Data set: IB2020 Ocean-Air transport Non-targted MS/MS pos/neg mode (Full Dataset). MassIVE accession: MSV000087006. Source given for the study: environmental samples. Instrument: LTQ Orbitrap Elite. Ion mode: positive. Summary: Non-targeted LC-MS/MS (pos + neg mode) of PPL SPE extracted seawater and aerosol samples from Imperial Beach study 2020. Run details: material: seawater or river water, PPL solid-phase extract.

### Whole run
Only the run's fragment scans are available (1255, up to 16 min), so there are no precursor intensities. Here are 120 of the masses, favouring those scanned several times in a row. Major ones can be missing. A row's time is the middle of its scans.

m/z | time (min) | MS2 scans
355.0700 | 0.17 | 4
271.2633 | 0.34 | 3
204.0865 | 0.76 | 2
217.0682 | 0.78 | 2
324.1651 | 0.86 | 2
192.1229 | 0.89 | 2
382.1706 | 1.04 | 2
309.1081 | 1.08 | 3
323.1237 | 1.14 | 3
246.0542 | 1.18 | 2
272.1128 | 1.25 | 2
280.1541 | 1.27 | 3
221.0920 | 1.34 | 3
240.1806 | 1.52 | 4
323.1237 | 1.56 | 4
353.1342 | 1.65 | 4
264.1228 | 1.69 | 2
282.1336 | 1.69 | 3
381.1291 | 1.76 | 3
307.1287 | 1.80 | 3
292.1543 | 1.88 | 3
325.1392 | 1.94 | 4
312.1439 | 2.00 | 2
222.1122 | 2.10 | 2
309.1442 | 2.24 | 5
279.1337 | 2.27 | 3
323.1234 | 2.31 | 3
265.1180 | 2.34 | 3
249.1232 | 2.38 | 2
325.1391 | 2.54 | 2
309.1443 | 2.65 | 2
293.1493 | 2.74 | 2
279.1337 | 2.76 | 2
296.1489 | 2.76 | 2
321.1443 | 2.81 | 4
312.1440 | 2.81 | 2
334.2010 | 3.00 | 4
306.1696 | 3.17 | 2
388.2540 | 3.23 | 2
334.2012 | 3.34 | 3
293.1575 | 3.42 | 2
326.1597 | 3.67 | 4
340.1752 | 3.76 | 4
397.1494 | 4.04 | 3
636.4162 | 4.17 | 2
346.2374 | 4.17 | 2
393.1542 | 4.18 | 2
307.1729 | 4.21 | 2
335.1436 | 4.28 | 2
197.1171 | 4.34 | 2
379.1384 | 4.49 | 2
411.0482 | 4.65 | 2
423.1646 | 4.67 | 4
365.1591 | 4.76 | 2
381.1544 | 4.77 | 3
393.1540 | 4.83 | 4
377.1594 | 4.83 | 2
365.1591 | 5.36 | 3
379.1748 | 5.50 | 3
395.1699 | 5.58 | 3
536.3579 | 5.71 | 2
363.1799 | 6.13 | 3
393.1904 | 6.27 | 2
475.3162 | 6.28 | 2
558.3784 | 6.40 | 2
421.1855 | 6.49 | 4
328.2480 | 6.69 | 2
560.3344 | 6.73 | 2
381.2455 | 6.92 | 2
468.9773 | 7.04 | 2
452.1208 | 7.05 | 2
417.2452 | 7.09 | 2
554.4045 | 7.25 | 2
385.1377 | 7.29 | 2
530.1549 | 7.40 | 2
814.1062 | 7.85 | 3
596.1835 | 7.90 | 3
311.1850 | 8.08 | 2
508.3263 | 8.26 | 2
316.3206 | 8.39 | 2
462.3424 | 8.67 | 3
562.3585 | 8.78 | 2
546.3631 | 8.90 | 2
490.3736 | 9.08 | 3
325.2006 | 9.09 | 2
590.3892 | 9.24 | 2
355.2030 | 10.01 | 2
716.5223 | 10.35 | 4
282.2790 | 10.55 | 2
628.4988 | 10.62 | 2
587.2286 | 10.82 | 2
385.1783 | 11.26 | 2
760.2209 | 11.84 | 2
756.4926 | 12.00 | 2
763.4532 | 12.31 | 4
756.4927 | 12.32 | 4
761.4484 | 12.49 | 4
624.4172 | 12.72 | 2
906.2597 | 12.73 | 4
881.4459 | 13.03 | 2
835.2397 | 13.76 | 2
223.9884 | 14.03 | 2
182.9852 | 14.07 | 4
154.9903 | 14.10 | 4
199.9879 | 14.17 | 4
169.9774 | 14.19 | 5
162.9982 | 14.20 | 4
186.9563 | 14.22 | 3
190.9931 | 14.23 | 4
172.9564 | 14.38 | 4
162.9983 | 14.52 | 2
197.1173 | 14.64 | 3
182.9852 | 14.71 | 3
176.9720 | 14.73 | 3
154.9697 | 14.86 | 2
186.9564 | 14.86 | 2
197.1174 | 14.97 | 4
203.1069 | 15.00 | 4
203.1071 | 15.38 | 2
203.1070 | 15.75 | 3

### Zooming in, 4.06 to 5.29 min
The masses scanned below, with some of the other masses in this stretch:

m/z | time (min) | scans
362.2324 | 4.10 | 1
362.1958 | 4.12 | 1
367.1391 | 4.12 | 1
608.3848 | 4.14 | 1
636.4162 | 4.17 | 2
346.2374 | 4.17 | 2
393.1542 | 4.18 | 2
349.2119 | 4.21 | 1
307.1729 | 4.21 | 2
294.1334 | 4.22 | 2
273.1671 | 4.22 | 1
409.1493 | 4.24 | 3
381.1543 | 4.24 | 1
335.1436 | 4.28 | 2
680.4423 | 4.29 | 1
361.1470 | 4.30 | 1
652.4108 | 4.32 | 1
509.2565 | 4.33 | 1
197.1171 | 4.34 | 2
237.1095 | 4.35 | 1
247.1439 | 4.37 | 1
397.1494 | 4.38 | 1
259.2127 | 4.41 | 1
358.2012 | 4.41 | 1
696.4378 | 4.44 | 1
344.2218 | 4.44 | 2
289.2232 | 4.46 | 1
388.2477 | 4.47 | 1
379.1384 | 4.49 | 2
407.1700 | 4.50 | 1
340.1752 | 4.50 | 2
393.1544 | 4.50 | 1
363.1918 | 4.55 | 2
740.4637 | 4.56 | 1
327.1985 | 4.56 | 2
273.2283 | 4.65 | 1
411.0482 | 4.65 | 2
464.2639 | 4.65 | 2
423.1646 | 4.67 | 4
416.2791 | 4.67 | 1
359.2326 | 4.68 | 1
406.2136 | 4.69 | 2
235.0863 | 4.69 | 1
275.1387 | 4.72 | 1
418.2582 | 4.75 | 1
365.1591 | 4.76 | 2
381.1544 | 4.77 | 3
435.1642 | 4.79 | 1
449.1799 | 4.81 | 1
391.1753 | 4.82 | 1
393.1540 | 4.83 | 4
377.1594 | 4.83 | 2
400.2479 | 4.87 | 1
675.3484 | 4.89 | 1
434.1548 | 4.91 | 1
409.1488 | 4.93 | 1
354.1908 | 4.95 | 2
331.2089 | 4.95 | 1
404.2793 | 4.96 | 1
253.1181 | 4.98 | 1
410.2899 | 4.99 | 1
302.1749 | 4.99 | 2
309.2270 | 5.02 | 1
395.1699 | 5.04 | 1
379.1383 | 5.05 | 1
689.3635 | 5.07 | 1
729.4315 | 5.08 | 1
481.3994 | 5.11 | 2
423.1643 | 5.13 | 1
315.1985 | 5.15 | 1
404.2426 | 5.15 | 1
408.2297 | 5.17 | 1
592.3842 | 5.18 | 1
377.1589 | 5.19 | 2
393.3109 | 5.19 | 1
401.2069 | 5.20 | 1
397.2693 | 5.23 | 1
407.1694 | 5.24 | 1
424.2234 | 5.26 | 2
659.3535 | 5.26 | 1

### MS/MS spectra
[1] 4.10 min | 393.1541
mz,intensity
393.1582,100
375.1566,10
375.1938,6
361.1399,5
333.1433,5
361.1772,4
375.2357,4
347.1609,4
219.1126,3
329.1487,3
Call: The ion is C20H25O8+. A better scan would help confirm this.

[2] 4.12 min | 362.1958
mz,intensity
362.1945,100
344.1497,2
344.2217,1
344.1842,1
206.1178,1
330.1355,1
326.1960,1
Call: Ion formula probably C20H28NO5+.

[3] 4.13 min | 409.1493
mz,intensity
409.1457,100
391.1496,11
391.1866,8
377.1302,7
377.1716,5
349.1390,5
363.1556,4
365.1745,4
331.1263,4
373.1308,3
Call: The ion is C20H25O9+. A better scan would help confirm this.

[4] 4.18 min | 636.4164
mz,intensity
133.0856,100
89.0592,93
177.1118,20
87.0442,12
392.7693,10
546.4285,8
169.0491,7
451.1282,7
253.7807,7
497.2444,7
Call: Ion formula probably C28H62NO14+. This spectrum alone may not be enough to confirm it.
Assigned peaks:
  177.1118 = C8H17O4+
  169.0491 = C8H9O4+
  133.0856 = C6H13O3+
  89.0592 = C4H9O2+
  87.0442 = C4H7O2+

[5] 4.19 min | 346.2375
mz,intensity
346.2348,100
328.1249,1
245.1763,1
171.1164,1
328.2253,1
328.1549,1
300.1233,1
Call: The ion is C21H32NO3+.
Structure candidates for C21H31NO3 [M+H]+, most likely first:
  C=C1C2CCC3(C1O)C1CC4C5(C)CCC(O)C4(C1N(C)C5)C3C2O: 0.21
  CC12CCC3C(CCC4CCN5CCC43C5O)C1CC1OC(=O)CC12: 0.03
  CCN1CC2(C)CCC(O)C34C5CC6C=CC(O)(C(CC23)C14)C5C6O (in silico): 0.03
  something else: 0.73
Assigned peaks:
  346.2348 = C21H32NO3+ precursor
  328.2253 = C21H30NO2+ (loss of H2O)
  245.1763 = C16H23NO+•
  171.1164 = C13H15+

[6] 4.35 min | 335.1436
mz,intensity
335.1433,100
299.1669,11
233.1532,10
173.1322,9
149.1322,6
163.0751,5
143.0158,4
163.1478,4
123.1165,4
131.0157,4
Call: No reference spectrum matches. Formula: undetermined. Neutral losses: HCl to 299.1669. Low-mass fragments fit 173.1322 C13H17+, 163.1478 C12H19+, 149.1322 C11H17+, 123.1165 C9H15+.

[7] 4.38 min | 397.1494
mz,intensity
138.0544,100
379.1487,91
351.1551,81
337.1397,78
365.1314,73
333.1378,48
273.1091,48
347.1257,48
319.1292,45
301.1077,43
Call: Ion formula probably C19H25O9+. A better scan would help confirm this.

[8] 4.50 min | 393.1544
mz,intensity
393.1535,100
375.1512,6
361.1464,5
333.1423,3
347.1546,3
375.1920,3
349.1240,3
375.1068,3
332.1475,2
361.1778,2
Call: The ion is C20H25O8+. A better scan would help confirm this.

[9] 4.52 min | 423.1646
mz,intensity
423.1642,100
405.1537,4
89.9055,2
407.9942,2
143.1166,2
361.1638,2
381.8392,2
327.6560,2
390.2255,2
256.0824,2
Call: Ion formula probably C21H27O9+. A better scan would help confirm this.

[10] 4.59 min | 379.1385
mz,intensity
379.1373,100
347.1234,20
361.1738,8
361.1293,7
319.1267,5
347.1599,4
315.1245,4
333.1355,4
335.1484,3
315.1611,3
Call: Ion formula probably C19H23O8+.

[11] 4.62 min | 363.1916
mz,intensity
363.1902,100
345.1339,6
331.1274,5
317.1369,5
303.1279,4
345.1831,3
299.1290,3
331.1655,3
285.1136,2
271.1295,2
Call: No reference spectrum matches. Formula: undetermined. Neutral losses: CH4O to 331.1655.

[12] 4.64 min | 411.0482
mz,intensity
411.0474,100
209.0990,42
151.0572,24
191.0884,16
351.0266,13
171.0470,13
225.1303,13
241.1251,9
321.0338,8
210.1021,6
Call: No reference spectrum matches. Ranked ion formulas (unconfirmed): C16H20BrN4O2S+, score 0.58. Top candidate: [M+H]+ of C16H19BrN4O2S. If C16H20BrN4O2S+: peaks explained: 351.0266 C14H16BrN4S+, 321.0338 C13H14BrN4O+, 209.0990 C12H17OS+, 191.0884 C12H15S+, 171.0470 C8H11O2S+, 151.0572 C9H11S+. Neutral losses: C2H4O2 to 351.0266.

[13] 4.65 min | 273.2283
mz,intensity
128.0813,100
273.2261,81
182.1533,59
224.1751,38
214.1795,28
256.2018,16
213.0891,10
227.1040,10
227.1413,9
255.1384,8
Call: Ion C13H29N4O2+, likely [M+H]+ of C13H28N4O2; structure open. A better scan would help confirm this.
Assigned peaks:
  273.2261 = C13H29N4O2+ precursor
  256.2018 = C13H26N3O2+ (loss of NH3)
  224.1751 = C12H22N3O+
  214.1795 = C12H24NO2+ (loss of CH5N3)
  182.1533 = C11H20NO+ (loss of C2H9N3O)
  128.0813 = C5H10N3O+

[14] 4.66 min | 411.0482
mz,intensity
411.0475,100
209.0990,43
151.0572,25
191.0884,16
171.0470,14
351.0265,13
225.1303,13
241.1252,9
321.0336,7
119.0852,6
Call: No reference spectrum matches. Ranked ion formulas (unconfirmed): C16H20BrN4O2S+, score 0.52. Top candidate: [M+H]+ of C16H19BrN4O2S. If C16H20BrN4O2S+: fragments: 351.0265 C14H16BrN4S+, 321.0336 C13H14BrN4O+, 209.0990 C12H17OS+, 191.0884 C12H15S+, 171.0470 C8H11O2S+, 151.0572 C9H11S+, 119.0852 C9H11+. Neutral losses: C2H4O2 to 351.0265.

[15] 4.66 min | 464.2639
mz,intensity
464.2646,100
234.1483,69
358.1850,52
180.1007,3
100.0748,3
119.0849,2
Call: Ion formula probably C25H38NO7+.
Assigned peaks:
  464.2646 = C25H38NO7+ precursor
  358.1850 = C17H28NO7+
  234.1483 = C14H20NO2+
  180.1007 = C10H14NO2+
  100.0748 = C5H10NO+

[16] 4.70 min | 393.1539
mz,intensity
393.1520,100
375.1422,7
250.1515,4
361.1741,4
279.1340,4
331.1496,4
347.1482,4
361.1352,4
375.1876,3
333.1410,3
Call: Ion formula probably C20H25O8+.

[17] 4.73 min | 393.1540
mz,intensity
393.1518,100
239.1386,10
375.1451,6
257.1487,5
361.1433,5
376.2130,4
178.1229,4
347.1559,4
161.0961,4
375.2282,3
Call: The ion is C20H25O8+. A better scan would help confirm this.

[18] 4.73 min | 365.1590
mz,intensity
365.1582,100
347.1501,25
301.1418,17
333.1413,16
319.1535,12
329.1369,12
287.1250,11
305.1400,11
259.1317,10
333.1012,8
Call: Ion C19H25O7+, likely [M+H]+ of C19H24O7; structure open.
Assigned peaks:
  365.1582 = C19H25O7+ precursor
  329.1369 = C19H21O5+ (loss of 2 H2O)
  319.1535 = C18H23O5+ (loss of CH2O2)
  301.1418 = C18H21O4+ (loss of CH2O2 + H2O)
  259.1317 = C16H19O3+

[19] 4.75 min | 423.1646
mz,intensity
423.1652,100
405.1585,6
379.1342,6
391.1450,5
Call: The ion is C21H27O9+. A better scan would help confirm this.

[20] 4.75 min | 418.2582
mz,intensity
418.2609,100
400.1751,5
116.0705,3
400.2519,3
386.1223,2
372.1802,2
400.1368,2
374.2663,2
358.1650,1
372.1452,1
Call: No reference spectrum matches. Formula: undetermined. Neutral losses: CO2 to 374.2663. Low-mass fragments fit 116.0705 C5H10NO2+.

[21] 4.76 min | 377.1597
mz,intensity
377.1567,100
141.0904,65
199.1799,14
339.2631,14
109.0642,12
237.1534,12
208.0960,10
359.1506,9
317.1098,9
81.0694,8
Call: Ion C20H25O7+, likely [M+H]+ of C20H24O7; structure open.
Assigned peaks:
  377.1567 = C20H25O7+ precursor
  141.0904 = C8H13O2+
  109.0642 = C7H9O+
  81.0694 = C6H9+

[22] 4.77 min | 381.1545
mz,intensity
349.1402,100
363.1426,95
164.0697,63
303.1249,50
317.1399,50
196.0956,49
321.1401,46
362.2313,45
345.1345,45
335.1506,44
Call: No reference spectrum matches. Formula: undetermined. Neutral losses: H2O to 363.1426.

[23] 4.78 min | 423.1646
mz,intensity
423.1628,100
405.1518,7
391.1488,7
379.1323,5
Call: The ion is C21H27O9+. A better scan would help confirm this.

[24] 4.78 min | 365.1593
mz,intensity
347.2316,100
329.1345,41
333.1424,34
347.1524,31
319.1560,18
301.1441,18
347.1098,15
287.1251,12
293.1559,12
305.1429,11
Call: The ion is C19H25O7+. A better scan would help confirm this.

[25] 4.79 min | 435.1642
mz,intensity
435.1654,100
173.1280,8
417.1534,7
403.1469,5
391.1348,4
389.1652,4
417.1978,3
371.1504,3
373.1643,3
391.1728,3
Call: The ion is C22H27O9+. A better scan would help confirm this.

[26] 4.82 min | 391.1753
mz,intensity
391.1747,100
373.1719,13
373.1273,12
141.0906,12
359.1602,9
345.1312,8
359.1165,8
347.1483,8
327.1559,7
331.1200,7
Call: Ion formula probably C21H27O7+.

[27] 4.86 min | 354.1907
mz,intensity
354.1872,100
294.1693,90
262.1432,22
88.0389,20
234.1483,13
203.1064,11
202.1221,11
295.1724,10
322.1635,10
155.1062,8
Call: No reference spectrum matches. Ranked ion formulas (unconfirmed): C18H28NO6+, score 0.78. If C18H28NO6+: assigned ions: 322.1635 C17H24NO5+, 294.1693 C16H24NO4+, 262.1432 C15H20NO3+, 234.1483 C14H20NO2+, 203.1064 C13H15O2+, 202.1221 C13H16NO+, 155.1062 C9H15O2+. Neutral losses: CH4O to 322.1635, C2H4O2 to 294.1693.

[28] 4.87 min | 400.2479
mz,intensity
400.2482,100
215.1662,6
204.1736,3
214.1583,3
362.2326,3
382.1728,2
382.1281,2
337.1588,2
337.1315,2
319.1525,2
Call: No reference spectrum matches. Ranked ion formulas (unconfirmed): C24H34NO4+, score 0.19.

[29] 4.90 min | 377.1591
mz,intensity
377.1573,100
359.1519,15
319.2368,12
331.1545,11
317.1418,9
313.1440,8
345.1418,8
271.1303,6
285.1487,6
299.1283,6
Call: The ion is C20H25O7+. A better scan would help confirm this.

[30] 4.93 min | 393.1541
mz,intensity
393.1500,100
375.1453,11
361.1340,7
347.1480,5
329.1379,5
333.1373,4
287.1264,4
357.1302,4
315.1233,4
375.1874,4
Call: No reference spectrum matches. Formula: undetermined. Neutral losses: CH2O2 to 347.1480, CH2O2 + H2O to 329.1379.

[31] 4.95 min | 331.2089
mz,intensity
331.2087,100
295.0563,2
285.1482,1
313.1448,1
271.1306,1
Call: The ion is C15H32NaO6+. This ion alone may not settle the call.

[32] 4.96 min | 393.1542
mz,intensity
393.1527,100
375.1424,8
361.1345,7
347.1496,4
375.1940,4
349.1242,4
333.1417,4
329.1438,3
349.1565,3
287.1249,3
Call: The ion is C20H25O8+.

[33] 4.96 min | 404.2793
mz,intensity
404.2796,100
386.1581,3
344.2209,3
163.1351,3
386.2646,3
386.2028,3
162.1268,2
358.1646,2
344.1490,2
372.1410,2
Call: Ion formula probably C24H38NO4+.

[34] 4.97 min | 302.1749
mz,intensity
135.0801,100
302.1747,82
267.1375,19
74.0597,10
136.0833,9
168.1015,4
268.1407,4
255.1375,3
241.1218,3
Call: [M+H]+ of C18H23NO3; best candidate, uncertain: 4-[2-[4-(3-amino-2-hydroxypropoxy)phenyl]propan-2-yl]phenol, CC(C)(c1ccc(O)cc1)c1ccc(OCC(O)CN)cc1.
Structure candidates, most likely first:
  4-[2-[4-(3-amino-2-hydroxypropoxy)phenyl]propan-2-yl]phenol, CC(C)(c1ccc(O)cc1)c1ccc(OCC(O)CN)cc1 as [M+H]+: 0.60
  4-[2-[4-(oxiran-2-ylmethoxy)phenyl]propan-2-yl]phenol, CC(C)(c1ccc(O)cc1)c1ccc(OCC2CO2)cc1 as [M+NH4]+: 0.03
  something else: 0.37
Assigned peaks:
  302.1747 = C18H24NO3+ precursor
  267.1375 = C18H19O2+ (loss of H2O + NH3)
  135.0801 = C9H11O+
  74.0597 = C3H8NO+

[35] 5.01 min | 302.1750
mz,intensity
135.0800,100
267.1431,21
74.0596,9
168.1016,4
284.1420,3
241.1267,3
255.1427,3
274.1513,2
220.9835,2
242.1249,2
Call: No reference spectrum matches. Ranked ion formulas (unconfirmed): C18H24NO3+, score 0.35. Low-mass fragments fit 135.0800 C9H11O+, 74.0596 C3H8NO+.

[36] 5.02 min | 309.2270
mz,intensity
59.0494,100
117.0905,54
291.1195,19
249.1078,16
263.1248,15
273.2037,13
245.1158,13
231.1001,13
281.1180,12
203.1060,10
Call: Likely PPG (5), CC(O)COC(C)COC(C)COC(C)COC(C)CO or a close isomer (C15H32O6, [M+H]+).
Structure candidates for C15H32O6 [M+H]+, most likely first:
  PPG (5), CC(O)COC(C)COC(C)COC(C)COC(C)CO: 0.42
  something else: 0.58
Assigned peaks:
  117.0905 = C6H13O2+
  59.0494 = C3H7O+

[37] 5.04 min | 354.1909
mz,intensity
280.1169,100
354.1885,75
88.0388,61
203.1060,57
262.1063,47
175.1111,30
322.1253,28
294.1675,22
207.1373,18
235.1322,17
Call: Ion C18H28NO6+, likely [M+H]+ of C18H27NO6; structure open.
Assigned peaks:
  354.1885 = C18H28NO6+ precursor
  280.1169 = C14H18NO5+ (loss of C4H10O)
  235.1322 = C14H19O3+
  207.1373 = C13H19O2+
  203.1060 = C13H15O2+
  175.1111 = C12H15O+
  88.0388 = C3H6NO2+

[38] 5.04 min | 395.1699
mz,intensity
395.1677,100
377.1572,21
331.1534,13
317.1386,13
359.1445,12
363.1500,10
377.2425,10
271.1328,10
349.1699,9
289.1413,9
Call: Ion C20H27O8+, likely [M+H]+ of C20H26O8; structure open.
Assigned peaks:
  395.1677 = C20H27O8+ precursor
  377.1572 = C20H25O7+ (loss of H2O)
  331.1534 = C19H23O5+ (loss of CH2O2 + H2O)
  271.1328 = C17H19O3+

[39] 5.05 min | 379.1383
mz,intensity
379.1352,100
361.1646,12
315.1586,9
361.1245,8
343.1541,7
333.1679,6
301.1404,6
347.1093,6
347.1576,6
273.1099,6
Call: Ion formula probably C19H23O8+. This spectrum alone may not be enough to confirm it.

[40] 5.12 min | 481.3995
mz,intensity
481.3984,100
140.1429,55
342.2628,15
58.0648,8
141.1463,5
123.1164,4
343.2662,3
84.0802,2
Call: Ion C28H53N2O4+, likely [M+H]+ of C28H52N2O4; structure open. Likely class: Fatty Acyls.
Assigned peaks:
  481.3984 = C28H53N2O4+ precursor
  342.2628 = C19H36NO4+
  140.1429 = C9H18N+
  123.1164 = C9H15+
  58.0648 = C3H8N+

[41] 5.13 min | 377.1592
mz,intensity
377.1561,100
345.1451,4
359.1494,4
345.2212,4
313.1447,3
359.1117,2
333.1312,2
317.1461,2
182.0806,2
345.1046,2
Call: Ion C20H25O7+, likely [M+H]+ of C20H24O7; structure open.

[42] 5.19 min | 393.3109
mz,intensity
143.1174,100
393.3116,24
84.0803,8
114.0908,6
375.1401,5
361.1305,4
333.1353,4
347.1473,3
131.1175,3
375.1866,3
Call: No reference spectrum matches. Ranked ion formulas (unconfirmed): C23H41N2O3+, score 0.36. Low-mass fragments fit 143.1174 C7H15N2O+, 114.0908 C6H12NO+, 84.0803 C5H10N+.

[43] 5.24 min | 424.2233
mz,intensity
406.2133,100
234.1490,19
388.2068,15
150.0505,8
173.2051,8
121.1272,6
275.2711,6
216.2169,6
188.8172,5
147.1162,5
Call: Ion C23H35ClNO4+, likely [M+H]+ of C23H34ClNO4; structure open. A better scan would help confirm this.
Assigned peaks:
  406.2133 = C23H33ClNO3+ (loss of H2O)
  234.1490 = C14H20NO2+
  147.1162 = C11H15+

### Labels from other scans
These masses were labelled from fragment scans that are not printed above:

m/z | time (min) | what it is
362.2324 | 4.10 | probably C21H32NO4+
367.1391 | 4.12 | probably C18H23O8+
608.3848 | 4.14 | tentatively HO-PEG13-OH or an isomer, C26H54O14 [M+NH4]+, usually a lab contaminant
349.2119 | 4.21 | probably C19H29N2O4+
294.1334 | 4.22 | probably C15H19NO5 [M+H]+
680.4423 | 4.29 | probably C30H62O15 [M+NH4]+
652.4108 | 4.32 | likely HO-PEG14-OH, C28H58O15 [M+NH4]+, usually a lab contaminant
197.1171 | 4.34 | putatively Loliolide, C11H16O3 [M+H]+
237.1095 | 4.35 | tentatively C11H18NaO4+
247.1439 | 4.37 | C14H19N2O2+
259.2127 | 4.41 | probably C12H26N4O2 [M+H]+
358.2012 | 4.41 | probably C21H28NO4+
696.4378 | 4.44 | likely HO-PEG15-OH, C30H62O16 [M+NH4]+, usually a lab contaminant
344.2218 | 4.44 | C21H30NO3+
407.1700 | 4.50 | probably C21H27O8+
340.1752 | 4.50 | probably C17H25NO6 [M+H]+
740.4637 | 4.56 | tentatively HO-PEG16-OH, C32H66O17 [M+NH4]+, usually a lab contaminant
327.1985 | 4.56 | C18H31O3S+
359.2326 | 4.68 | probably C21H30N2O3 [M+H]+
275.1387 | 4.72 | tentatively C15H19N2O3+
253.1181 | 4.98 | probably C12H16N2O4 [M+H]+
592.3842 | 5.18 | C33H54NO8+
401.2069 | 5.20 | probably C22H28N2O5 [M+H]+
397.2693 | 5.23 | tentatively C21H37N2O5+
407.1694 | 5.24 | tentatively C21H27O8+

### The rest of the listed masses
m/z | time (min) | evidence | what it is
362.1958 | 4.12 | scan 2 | tentatively C20H28NO5+
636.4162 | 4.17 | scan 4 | tentatively C28H62NO14+
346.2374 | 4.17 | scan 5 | C21H32NO3+
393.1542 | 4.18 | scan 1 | probably C20H25O8+
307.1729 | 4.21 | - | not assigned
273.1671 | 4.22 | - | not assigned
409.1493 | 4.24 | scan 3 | probably C20H25O9+
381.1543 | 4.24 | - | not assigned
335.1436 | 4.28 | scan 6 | not assigned
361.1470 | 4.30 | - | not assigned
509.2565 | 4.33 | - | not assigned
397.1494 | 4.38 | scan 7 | tentatively C19H25O9+
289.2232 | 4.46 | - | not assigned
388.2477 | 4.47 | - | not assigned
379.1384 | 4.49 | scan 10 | tentatively C19H23O8+
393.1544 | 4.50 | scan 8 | probably C20H25O8+
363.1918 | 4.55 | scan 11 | not assigned
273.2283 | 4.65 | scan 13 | probably C13H28N4O2 [M+H]+
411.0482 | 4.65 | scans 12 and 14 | not assigned
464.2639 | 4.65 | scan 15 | tentatively C25H38NO7+
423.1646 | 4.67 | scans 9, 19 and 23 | tentatively C21H27O9+
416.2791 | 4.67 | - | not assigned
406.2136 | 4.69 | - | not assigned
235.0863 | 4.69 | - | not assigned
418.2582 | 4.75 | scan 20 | not assigned
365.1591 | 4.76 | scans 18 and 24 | probably C19H24O7 [M+H]+
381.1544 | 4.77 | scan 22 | not assigned
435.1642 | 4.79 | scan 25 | probably C22H27O9+
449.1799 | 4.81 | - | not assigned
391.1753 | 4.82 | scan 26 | tentatively C21H27O7+
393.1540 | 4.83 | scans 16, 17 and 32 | tentatively C20H25O8+
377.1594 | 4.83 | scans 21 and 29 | probably C20H24O7 [M+H]+
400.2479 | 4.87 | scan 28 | not assigned
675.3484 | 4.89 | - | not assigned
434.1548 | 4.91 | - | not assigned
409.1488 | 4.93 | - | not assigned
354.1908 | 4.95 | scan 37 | probably C18H27NO6 [M+H]+
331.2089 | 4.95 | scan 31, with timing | probably [M+Na]+ of the molecule that gives 309.2270 (likely PPG (5) or an isomer), usually a lab contaminant
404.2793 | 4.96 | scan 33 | tentatively C24H38NO4+
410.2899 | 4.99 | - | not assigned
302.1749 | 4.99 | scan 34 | tentatively 4-[2-[4-(3-amino-2-hydroxypropoxy)phenyl]propan-2-yl]phenol, C18H23NO3 [M+H]+, usually a lab contaminant
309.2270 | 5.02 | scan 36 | likely PPG (5) or an isomer, C15H32O6 [M+H]+, usually a lab contaminant
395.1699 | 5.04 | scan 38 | probably C20H26O8 [M+H]+
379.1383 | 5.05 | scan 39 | tentatively C19H23O8+
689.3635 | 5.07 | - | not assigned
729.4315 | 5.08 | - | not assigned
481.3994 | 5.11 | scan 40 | probably C28H52N2O4 [M+H]+
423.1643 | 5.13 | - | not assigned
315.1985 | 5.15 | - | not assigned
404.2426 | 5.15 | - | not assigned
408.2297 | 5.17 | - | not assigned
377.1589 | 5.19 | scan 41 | probably C20H24O7 [M+H]+
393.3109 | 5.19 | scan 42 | not assigned
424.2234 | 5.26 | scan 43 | probably C23H34ClNO4 [M+H]+
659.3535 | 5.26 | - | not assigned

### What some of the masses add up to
- At 5.02 min, 2 masses probably come from one molecule, likely PPG (5) or an isomer (C15H32O6), usually a lab contaminant: 309.2270 [M+H]+ and 331.2089 [M+Na]+.